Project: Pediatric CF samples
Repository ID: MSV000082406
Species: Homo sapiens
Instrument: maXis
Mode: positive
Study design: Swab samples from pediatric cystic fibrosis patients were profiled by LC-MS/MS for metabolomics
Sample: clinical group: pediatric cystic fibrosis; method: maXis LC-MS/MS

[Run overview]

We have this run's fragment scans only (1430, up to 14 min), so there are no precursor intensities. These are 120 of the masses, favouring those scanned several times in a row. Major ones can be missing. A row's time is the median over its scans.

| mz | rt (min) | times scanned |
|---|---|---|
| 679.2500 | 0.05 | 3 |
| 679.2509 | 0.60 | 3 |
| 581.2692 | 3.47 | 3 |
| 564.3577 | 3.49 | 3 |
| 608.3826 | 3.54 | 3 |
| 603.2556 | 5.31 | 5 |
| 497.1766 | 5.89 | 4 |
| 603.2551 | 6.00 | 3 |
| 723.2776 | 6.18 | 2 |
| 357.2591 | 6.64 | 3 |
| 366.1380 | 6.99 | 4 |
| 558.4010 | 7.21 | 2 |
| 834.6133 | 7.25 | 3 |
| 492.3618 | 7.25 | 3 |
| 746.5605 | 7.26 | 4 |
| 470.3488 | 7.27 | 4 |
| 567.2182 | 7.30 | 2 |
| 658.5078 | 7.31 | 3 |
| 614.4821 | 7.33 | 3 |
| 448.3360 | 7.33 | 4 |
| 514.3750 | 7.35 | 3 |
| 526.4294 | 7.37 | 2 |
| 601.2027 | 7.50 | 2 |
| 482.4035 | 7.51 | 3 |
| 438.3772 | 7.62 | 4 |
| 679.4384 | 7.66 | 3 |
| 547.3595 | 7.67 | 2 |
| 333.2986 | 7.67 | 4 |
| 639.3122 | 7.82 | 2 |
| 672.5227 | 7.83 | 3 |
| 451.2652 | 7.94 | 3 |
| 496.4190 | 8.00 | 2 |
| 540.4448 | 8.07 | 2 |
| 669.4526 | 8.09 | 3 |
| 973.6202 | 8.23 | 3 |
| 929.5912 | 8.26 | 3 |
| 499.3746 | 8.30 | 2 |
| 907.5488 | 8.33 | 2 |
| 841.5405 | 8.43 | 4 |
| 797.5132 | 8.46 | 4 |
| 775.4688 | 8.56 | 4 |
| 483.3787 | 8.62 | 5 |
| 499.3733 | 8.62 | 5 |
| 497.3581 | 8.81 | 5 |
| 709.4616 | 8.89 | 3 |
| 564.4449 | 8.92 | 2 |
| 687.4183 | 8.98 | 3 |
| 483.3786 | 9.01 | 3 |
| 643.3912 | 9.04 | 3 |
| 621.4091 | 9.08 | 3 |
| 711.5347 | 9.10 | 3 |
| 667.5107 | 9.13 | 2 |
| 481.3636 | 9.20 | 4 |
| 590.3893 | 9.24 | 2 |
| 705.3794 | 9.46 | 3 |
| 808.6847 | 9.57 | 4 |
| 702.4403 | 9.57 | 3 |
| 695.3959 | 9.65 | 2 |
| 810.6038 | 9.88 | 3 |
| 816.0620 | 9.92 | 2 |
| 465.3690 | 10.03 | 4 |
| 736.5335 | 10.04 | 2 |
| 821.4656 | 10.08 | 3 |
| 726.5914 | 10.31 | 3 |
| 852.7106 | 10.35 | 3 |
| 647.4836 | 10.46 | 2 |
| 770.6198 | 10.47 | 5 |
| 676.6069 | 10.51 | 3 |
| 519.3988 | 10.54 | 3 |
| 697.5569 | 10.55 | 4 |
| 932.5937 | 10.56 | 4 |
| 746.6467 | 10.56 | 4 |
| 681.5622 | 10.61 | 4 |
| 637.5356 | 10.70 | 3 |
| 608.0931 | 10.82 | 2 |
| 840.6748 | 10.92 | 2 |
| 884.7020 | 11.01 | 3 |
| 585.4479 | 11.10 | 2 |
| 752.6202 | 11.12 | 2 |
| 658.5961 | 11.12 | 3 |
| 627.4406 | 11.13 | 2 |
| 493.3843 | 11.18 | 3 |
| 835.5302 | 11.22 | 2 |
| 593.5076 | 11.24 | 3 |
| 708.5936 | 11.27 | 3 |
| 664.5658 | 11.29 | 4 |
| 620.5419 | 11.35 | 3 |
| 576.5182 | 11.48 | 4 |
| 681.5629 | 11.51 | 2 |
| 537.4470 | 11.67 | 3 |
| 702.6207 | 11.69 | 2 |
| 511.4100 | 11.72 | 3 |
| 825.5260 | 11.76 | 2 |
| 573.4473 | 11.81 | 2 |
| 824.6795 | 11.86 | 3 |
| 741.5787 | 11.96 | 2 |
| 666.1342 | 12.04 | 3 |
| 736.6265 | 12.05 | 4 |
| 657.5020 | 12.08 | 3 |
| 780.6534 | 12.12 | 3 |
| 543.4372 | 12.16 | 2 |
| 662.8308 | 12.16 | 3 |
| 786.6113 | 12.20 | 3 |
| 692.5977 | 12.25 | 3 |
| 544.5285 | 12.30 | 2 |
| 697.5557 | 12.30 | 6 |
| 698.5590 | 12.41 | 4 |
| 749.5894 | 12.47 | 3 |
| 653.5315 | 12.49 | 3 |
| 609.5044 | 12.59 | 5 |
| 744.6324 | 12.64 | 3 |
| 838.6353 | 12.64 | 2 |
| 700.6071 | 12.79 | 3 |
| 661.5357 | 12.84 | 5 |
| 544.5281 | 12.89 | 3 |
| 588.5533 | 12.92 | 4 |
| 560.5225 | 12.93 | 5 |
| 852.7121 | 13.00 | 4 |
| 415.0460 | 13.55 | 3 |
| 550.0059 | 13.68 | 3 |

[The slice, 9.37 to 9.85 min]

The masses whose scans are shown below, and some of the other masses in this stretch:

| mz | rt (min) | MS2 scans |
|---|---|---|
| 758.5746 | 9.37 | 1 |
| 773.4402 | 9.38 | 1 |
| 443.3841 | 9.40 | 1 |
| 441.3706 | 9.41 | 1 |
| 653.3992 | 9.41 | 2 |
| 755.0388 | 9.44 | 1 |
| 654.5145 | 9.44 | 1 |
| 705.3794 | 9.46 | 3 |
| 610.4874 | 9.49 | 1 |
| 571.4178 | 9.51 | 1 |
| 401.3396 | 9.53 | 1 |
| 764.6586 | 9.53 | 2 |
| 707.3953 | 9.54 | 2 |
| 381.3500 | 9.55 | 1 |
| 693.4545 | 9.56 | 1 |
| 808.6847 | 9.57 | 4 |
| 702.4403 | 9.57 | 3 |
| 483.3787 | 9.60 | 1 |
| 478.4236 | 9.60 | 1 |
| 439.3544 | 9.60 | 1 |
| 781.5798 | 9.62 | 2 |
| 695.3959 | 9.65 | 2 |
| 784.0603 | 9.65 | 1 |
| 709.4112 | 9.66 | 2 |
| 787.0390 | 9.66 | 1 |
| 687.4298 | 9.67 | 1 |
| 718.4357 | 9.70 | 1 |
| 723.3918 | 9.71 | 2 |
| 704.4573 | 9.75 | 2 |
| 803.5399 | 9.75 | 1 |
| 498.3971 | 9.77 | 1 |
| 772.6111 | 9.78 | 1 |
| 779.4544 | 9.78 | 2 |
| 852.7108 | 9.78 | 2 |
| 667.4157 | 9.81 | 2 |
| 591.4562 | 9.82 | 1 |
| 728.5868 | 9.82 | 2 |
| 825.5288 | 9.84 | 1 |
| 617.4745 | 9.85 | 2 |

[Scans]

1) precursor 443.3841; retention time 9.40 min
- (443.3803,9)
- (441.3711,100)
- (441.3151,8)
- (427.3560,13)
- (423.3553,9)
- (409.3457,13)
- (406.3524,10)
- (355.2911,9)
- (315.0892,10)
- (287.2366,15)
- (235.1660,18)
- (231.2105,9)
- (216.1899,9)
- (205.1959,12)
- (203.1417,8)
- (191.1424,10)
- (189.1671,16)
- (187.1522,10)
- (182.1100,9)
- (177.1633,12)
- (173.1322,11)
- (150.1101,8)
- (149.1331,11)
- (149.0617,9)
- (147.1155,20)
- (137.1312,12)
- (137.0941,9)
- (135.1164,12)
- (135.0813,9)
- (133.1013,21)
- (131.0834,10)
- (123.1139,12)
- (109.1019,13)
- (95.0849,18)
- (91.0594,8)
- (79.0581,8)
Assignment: Low-mass fragments fit 173.1322 C13H17+, 135.1164 C10H15+, 133.1013 C10H13+, 95.0849 C7H11+.

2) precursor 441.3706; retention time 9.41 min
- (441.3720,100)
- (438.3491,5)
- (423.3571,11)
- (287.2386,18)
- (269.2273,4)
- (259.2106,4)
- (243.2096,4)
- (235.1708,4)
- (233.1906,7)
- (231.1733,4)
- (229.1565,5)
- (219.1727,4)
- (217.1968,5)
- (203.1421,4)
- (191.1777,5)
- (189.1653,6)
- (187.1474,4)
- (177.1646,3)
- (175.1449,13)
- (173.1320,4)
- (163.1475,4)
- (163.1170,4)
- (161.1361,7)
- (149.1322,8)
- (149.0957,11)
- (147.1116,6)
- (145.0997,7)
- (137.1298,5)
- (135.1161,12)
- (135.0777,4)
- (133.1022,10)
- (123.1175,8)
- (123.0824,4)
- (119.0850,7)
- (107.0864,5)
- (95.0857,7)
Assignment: Likely formula C30H48O2 ([M+H]+, ion C30H49O2+).

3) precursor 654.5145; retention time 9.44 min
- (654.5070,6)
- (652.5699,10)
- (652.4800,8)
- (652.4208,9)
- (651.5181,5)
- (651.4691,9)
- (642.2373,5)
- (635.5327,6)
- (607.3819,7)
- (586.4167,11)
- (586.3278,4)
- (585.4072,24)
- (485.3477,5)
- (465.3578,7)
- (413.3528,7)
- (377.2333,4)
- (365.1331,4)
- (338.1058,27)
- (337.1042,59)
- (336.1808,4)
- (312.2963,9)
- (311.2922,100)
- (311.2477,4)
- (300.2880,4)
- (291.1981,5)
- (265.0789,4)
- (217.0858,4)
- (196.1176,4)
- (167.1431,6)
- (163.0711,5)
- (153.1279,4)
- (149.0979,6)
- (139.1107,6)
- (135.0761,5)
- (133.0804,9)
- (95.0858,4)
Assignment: Likely formula C34H68O10 ([M+NH4]+, ion C34H72NO10+).

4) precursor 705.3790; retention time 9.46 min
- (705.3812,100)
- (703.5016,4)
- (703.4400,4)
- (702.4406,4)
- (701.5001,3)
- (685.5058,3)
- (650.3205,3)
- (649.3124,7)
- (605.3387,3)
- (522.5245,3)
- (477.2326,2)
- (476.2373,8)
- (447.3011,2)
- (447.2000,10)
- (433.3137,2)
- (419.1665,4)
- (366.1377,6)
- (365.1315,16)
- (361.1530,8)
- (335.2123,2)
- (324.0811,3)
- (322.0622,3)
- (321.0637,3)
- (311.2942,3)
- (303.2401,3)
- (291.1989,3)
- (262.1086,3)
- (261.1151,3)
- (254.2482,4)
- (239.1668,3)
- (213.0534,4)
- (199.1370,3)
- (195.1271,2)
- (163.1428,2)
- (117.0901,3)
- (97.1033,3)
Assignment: Best ion formula, uncertain: C36H58NaO12+. A better scan would help confirm this.

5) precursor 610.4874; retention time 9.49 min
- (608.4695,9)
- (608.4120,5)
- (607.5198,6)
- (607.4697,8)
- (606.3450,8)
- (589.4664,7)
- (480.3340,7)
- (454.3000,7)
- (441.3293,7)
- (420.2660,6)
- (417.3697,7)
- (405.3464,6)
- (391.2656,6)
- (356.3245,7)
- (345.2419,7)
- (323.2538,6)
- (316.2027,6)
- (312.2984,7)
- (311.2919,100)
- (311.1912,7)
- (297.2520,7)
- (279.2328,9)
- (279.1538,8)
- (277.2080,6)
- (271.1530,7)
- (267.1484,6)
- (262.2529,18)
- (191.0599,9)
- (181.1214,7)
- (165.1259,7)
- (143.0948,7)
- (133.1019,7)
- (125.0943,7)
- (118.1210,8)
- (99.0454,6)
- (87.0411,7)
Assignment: [M+NH4]+ of C32H64O9; a weak lead is CCCCCCCCCCCCCCCCCC(=O)OCCOCCOCCOCCOCCOCCOCCO or something close to it. A better scan would help confirm this.
Annotated peaks:
  181.1214 C11H17O2+
  262.2529 C18H32N+
  271.1530 C14H23O5+
  311.2919 C20H39O2+
  454.3000 C21H44NO9+

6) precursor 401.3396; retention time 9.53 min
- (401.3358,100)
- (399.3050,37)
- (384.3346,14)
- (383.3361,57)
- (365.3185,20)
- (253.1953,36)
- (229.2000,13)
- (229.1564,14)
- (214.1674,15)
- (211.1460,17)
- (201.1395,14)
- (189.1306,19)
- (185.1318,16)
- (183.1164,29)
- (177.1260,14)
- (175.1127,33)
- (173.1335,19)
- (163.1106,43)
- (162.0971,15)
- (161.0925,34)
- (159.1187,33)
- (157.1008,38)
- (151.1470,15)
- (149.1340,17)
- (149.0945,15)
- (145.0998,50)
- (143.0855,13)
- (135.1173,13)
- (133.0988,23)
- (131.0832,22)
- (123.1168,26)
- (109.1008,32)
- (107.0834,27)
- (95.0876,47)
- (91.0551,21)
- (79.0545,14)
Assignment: Losses from the precursor: 2 H2O to 365.3185. Low-mass fragments fit 157.1008 C12H13+, 151.1470 C11H19+, 143.0855 C11H11+, 123.1168 C9H15+, 109.1008 C8H13+, 79.0545 C6H7+.

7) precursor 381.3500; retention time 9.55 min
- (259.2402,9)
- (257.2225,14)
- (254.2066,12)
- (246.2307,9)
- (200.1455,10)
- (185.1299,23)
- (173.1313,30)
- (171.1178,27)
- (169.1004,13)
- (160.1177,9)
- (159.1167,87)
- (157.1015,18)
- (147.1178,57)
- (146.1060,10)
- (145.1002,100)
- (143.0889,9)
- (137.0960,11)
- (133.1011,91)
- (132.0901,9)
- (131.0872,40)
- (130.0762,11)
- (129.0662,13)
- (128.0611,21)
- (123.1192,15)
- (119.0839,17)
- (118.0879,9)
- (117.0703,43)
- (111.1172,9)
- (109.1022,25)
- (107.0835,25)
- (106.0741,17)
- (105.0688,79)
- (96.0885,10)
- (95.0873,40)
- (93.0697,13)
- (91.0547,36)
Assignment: Best ion formula, uncertain: C28H45+.
Annotated peaks:
  91.0547 C7H7+
  93.0697 C7H9+
  105.0688 C8H9+
  111.1172 C8H15+
  117.0703 C9H9+
  128.0611 C10H8+•
  133.1011 C10H13+
  145.1002 C11H13+
  157.1015 C12H13+
  159.1167 C12H15+
  169.1004 C13H13+
  173.1313 C13H17+
  259.2402 C19H31+

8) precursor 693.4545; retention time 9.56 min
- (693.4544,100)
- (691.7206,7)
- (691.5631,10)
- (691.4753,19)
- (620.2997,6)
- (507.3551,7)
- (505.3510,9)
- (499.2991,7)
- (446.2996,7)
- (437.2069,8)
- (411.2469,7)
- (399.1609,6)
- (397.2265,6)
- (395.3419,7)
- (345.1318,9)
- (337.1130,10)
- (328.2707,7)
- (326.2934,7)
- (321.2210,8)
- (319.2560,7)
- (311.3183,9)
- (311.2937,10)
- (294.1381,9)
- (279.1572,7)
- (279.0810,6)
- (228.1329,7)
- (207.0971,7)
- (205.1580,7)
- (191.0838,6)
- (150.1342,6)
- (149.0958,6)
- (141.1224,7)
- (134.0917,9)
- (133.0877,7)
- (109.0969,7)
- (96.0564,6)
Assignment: Ion formula C37H66NaO10+; adduct and structure open. A better scan would help confirm this.

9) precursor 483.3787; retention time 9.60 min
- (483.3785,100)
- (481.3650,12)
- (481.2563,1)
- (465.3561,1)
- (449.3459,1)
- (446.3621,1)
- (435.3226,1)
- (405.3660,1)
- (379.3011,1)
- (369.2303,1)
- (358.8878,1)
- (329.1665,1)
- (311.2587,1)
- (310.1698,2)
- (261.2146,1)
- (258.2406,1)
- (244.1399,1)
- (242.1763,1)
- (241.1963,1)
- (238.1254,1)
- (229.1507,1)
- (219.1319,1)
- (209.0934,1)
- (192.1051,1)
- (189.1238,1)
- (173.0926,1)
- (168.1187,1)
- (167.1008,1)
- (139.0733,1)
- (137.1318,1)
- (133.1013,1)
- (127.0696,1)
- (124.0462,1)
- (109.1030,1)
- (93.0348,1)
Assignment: Best ion formula, uncertain: C30H52NaO3+.

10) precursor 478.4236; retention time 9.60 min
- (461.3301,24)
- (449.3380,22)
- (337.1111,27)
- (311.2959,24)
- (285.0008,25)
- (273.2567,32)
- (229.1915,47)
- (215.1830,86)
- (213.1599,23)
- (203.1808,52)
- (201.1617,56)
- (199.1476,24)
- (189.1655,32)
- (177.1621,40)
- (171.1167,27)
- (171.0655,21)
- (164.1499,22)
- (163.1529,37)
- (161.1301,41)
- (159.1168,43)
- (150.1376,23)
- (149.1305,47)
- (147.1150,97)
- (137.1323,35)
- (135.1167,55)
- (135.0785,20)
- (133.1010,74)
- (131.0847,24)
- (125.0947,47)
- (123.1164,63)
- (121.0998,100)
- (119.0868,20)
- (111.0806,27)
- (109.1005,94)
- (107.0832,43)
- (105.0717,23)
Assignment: Best ion formula, uncertain: C30H56NO3+.

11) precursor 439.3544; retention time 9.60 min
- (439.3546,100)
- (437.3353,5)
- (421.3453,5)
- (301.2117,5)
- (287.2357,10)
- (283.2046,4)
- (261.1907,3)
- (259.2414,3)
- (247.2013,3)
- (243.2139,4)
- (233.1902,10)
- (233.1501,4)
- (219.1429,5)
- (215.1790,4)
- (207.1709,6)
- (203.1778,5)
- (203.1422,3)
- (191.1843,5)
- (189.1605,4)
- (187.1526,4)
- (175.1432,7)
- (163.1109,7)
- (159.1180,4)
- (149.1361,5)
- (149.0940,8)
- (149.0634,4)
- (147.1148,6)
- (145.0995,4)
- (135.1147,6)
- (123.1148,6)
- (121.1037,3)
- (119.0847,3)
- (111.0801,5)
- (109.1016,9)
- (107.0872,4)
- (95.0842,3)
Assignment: Ion formula C30H47O2+; adduct and structure open.

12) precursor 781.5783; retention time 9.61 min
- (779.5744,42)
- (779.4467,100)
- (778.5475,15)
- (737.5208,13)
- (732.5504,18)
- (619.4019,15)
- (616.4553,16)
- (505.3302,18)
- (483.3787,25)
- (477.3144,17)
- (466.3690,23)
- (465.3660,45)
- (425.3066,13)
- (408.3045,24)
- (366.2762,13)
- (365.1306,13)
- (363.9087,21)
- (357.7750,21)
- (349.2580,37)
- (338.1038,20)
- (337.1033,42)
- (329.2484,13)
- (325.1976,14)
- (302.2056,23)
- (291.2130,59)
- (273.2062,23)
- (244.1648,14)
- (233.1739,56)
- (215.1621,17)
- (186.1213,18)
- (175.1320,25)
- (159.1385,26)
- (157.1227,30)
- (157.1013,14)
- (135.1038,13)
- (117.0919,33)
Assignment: Low-mass fragments fit 157.1227 C9H17O2+, 157.1013 C12H13+.

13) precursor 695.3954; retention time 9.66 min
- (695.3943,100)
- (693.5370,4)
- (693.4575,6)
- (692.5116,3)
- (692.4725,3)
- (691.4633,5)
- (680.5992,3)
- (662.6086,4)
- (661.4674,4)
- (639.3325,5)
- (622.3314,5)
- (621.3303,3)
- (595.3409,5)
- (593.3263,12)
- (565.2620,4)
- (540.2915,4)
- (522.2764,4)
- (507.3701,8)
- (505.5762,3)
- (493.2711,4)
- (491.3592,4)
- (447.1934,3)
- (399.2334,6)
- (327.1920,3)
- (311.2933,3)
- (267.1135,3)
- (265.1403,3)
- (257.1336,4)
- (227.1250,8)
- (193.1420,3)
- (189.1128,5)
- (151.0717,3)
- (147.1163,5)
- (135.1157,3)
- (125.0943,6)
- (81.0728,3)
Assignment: Losses from the precursor: C4H8 to 639.3325. Low-mass fragments fit 147.1163 C11H15+, 135.1157 C10H15+.

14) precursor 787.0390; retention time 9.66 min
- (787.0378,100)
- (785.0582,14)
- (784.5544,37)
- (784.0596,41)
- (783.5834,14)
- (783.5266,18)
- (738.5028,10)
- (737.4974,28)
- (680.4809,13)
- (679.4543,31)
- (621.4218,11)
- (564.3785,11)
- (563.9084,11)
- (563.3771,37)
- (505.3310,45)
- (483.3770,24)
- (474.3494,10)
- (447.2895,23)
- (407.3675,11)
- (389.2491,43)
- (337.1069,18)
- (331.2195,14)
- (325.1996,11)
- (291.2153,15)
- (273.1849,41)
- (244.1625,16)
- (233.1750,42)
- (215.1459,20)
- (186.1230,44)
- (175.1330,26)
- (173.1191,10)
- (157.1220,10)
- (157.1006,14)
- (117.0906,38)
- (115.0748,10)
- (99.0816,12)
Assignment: Low-mass fragments fit 157.1220 C9H17O2+, 157.1006 C12H13+, 117.0906 C6H13O2+.

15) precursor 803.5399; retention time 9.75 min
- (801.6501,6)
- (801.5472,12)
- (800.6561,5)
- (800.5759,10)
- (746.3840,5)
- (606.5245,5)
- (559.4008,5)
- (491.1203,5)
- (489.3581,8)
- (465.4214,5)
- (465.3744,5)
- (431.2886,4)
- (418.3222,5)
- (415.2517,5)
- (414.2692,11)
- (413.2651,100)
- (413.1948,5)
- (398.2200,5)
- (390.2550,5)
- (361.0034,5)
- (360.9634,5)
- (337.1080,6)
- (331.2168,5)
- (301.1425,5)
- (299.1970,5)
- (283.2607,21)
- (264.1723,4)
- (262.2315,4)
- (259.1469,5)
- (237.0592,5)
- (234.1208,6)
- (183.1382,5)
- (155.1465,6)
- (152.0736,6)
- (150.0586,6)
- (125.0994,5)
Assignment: Best ion formula, uncertain: C48H76NaO8+.
Annotated peaks:
  183.1382 C11H19O2+
  237.0592 C8H13O8+
  259.1469 C20H19+
  299.1970 C18H28NaO2+
  301.1425 C18H21O4+
  413.1948 C24H29O6+
  413.2651 C24H38NaO4+
  431.2886 C28H40NaO2+
  489.3581 C30H49O5+

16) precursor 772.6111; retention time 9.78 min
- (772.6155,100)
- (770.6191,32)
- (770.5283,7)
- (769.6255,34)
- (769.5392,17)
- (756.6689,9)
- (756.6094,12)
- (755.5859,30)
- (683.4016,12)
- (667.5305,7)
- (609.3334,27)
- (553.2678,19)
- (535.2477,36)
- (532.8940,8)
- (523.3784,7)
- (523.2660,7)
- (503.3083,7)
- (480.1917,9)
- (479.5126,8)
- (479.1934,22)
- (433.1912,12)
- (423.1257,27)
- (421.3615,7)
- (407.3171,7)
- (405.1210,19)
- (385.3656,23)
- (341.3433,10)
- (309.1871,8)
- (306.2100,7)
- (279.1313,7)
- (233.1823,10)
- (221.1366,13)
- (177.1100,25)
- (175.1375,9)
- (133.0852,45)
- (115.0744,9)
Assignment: Likely formula C40H82O12 ([M+NH4]+, ion C40H86NO12+).

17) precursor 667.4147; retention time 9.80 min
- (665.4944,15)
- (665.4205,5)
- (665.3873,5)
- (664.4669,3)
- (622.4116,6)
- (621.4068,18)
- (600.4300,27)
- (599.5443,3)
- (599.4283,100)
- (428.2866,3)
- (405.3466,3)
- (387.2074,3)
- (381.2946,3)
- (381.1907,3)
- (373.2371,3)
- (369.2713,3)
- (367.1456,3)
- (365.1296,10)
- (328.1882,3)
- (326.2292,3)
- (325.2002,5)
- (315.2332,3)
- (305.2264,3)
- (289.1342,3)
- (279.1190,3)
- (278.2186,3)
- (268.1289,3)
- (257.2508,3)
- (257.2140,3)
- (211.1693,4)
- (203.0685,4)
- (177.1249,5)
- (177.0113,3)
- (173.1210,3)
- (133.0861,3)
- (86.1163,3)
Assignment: Best ion formula, uncertain: C38H60NaO8+. A better scan would help confirm this.
Annotated peaks:
  177.1249 C10H18NaO+
  325.2002 C18H29O5+

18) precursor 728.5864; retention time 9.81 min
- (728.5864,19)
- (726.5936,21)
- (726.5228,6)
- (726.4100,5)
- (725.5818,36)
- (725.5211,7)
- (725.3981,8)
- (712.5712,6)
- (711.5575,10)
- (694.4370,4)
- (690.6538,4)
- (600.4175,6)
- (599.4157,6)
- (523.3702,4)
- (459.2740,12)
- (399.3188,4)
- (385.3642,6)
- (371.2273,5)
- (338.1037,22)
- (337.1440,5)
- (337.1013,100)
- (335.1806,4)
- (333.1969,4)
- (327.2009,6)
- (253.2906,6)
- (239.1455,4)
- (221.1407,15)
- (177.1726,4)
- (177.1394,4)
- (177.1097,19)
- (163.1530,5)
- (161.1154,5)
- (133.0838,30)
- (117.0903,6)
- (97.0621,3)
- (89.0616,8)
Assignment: Likely formula C38H78O11 ([M+NH4]+, ion C38H82NO11+).

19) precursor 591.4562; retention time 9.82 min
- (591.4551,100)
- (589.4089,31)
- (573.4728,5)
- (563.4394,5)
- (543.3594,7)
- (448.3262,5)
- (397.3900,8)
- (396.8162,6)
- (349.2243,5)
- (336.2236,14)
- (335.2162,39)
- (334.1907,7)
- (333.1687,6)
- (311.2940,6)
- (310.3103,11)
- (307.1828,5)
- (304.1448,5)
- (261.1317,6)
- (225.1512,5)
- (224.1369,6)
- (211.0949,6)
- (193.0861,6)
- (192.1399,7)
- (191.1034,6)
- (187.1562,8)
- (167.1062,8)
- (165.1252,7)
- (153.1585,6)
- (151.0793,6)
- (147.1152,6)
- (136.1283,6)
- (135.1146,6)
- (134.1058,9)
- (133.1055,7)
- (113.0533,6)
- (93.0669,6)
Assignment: Best ion formula, uncertain: C34H64NaO6+. A better scan would help confirm this.

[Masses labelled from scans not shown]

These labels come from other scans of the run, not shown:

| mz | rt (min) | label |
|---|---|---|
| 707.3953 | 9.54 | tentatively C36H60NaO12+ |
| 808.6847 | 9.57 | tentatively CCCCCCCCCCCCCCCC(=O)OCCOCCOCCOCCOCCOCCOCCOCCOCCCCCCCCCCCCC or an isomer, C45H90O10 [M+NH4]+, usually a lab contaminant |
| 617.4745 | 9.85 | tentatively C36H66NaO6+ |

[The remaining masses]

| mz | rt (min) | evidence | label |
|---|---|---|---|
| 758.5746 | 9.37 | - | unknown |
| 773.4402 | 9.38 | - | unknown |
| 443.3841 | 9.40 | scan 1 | unknown |
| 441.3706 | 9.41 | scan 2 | probably C30H48O2 [M+H]+ |
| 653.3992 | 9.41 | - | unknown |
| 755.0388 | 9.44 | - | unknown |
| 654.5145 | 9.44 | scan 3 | probably C34H68O10 [M+NH4]+ |
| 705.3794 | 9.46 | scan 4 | tentatively C36H58NaO12+ |
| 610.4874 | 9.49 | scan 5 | tentatively CCCCCCCCCCCCCCCCCC(=O)OCCOCCOCCOCCOCCOCCOCCO or an isomer, C32H64O9 [M+NH4]+, usually a lab contaminant |
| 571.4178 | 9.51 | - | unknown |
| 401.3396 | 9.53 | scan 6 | unknown |
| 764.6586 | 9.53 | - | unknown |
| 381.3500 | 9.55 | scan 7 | tentatively C28H45+ |
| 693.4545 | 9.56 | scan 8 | probably C37H66NaO10+ |
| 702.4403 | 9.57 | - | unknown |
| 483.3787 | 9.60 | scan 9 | tentatively C30H52NaO3+ |
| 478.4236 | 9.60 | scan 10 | tentatively C30H56NO3+ |
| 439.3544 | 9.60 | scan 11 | probably C30H47O2+ |
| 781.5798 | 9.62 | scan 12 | unknown |
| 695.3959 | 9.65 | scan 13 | unknown |
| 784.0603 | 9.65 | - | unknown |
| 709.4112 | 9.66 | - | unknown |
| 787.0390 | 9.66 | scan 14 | unknown |
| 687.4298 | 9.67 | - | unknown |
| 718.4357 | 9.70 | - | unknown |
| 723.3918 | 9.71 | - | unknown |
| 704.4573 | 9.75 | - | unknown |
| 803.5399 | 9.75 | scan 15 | tentatively C48H76NaO8+ |
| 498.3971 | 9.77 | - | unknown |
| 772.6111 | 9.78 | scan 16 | probably C40H82O12 [M+NH4]+ |
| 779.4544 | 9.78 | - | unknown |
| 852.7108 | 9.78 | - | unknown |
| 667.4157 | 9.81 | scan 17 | tentatively C38H60NaO8+ |
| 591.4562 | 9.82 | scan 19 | tentatively C34H64NaO6+ |
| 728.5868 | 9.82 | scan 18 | probably C38H78O11 [M+NH4]+ |
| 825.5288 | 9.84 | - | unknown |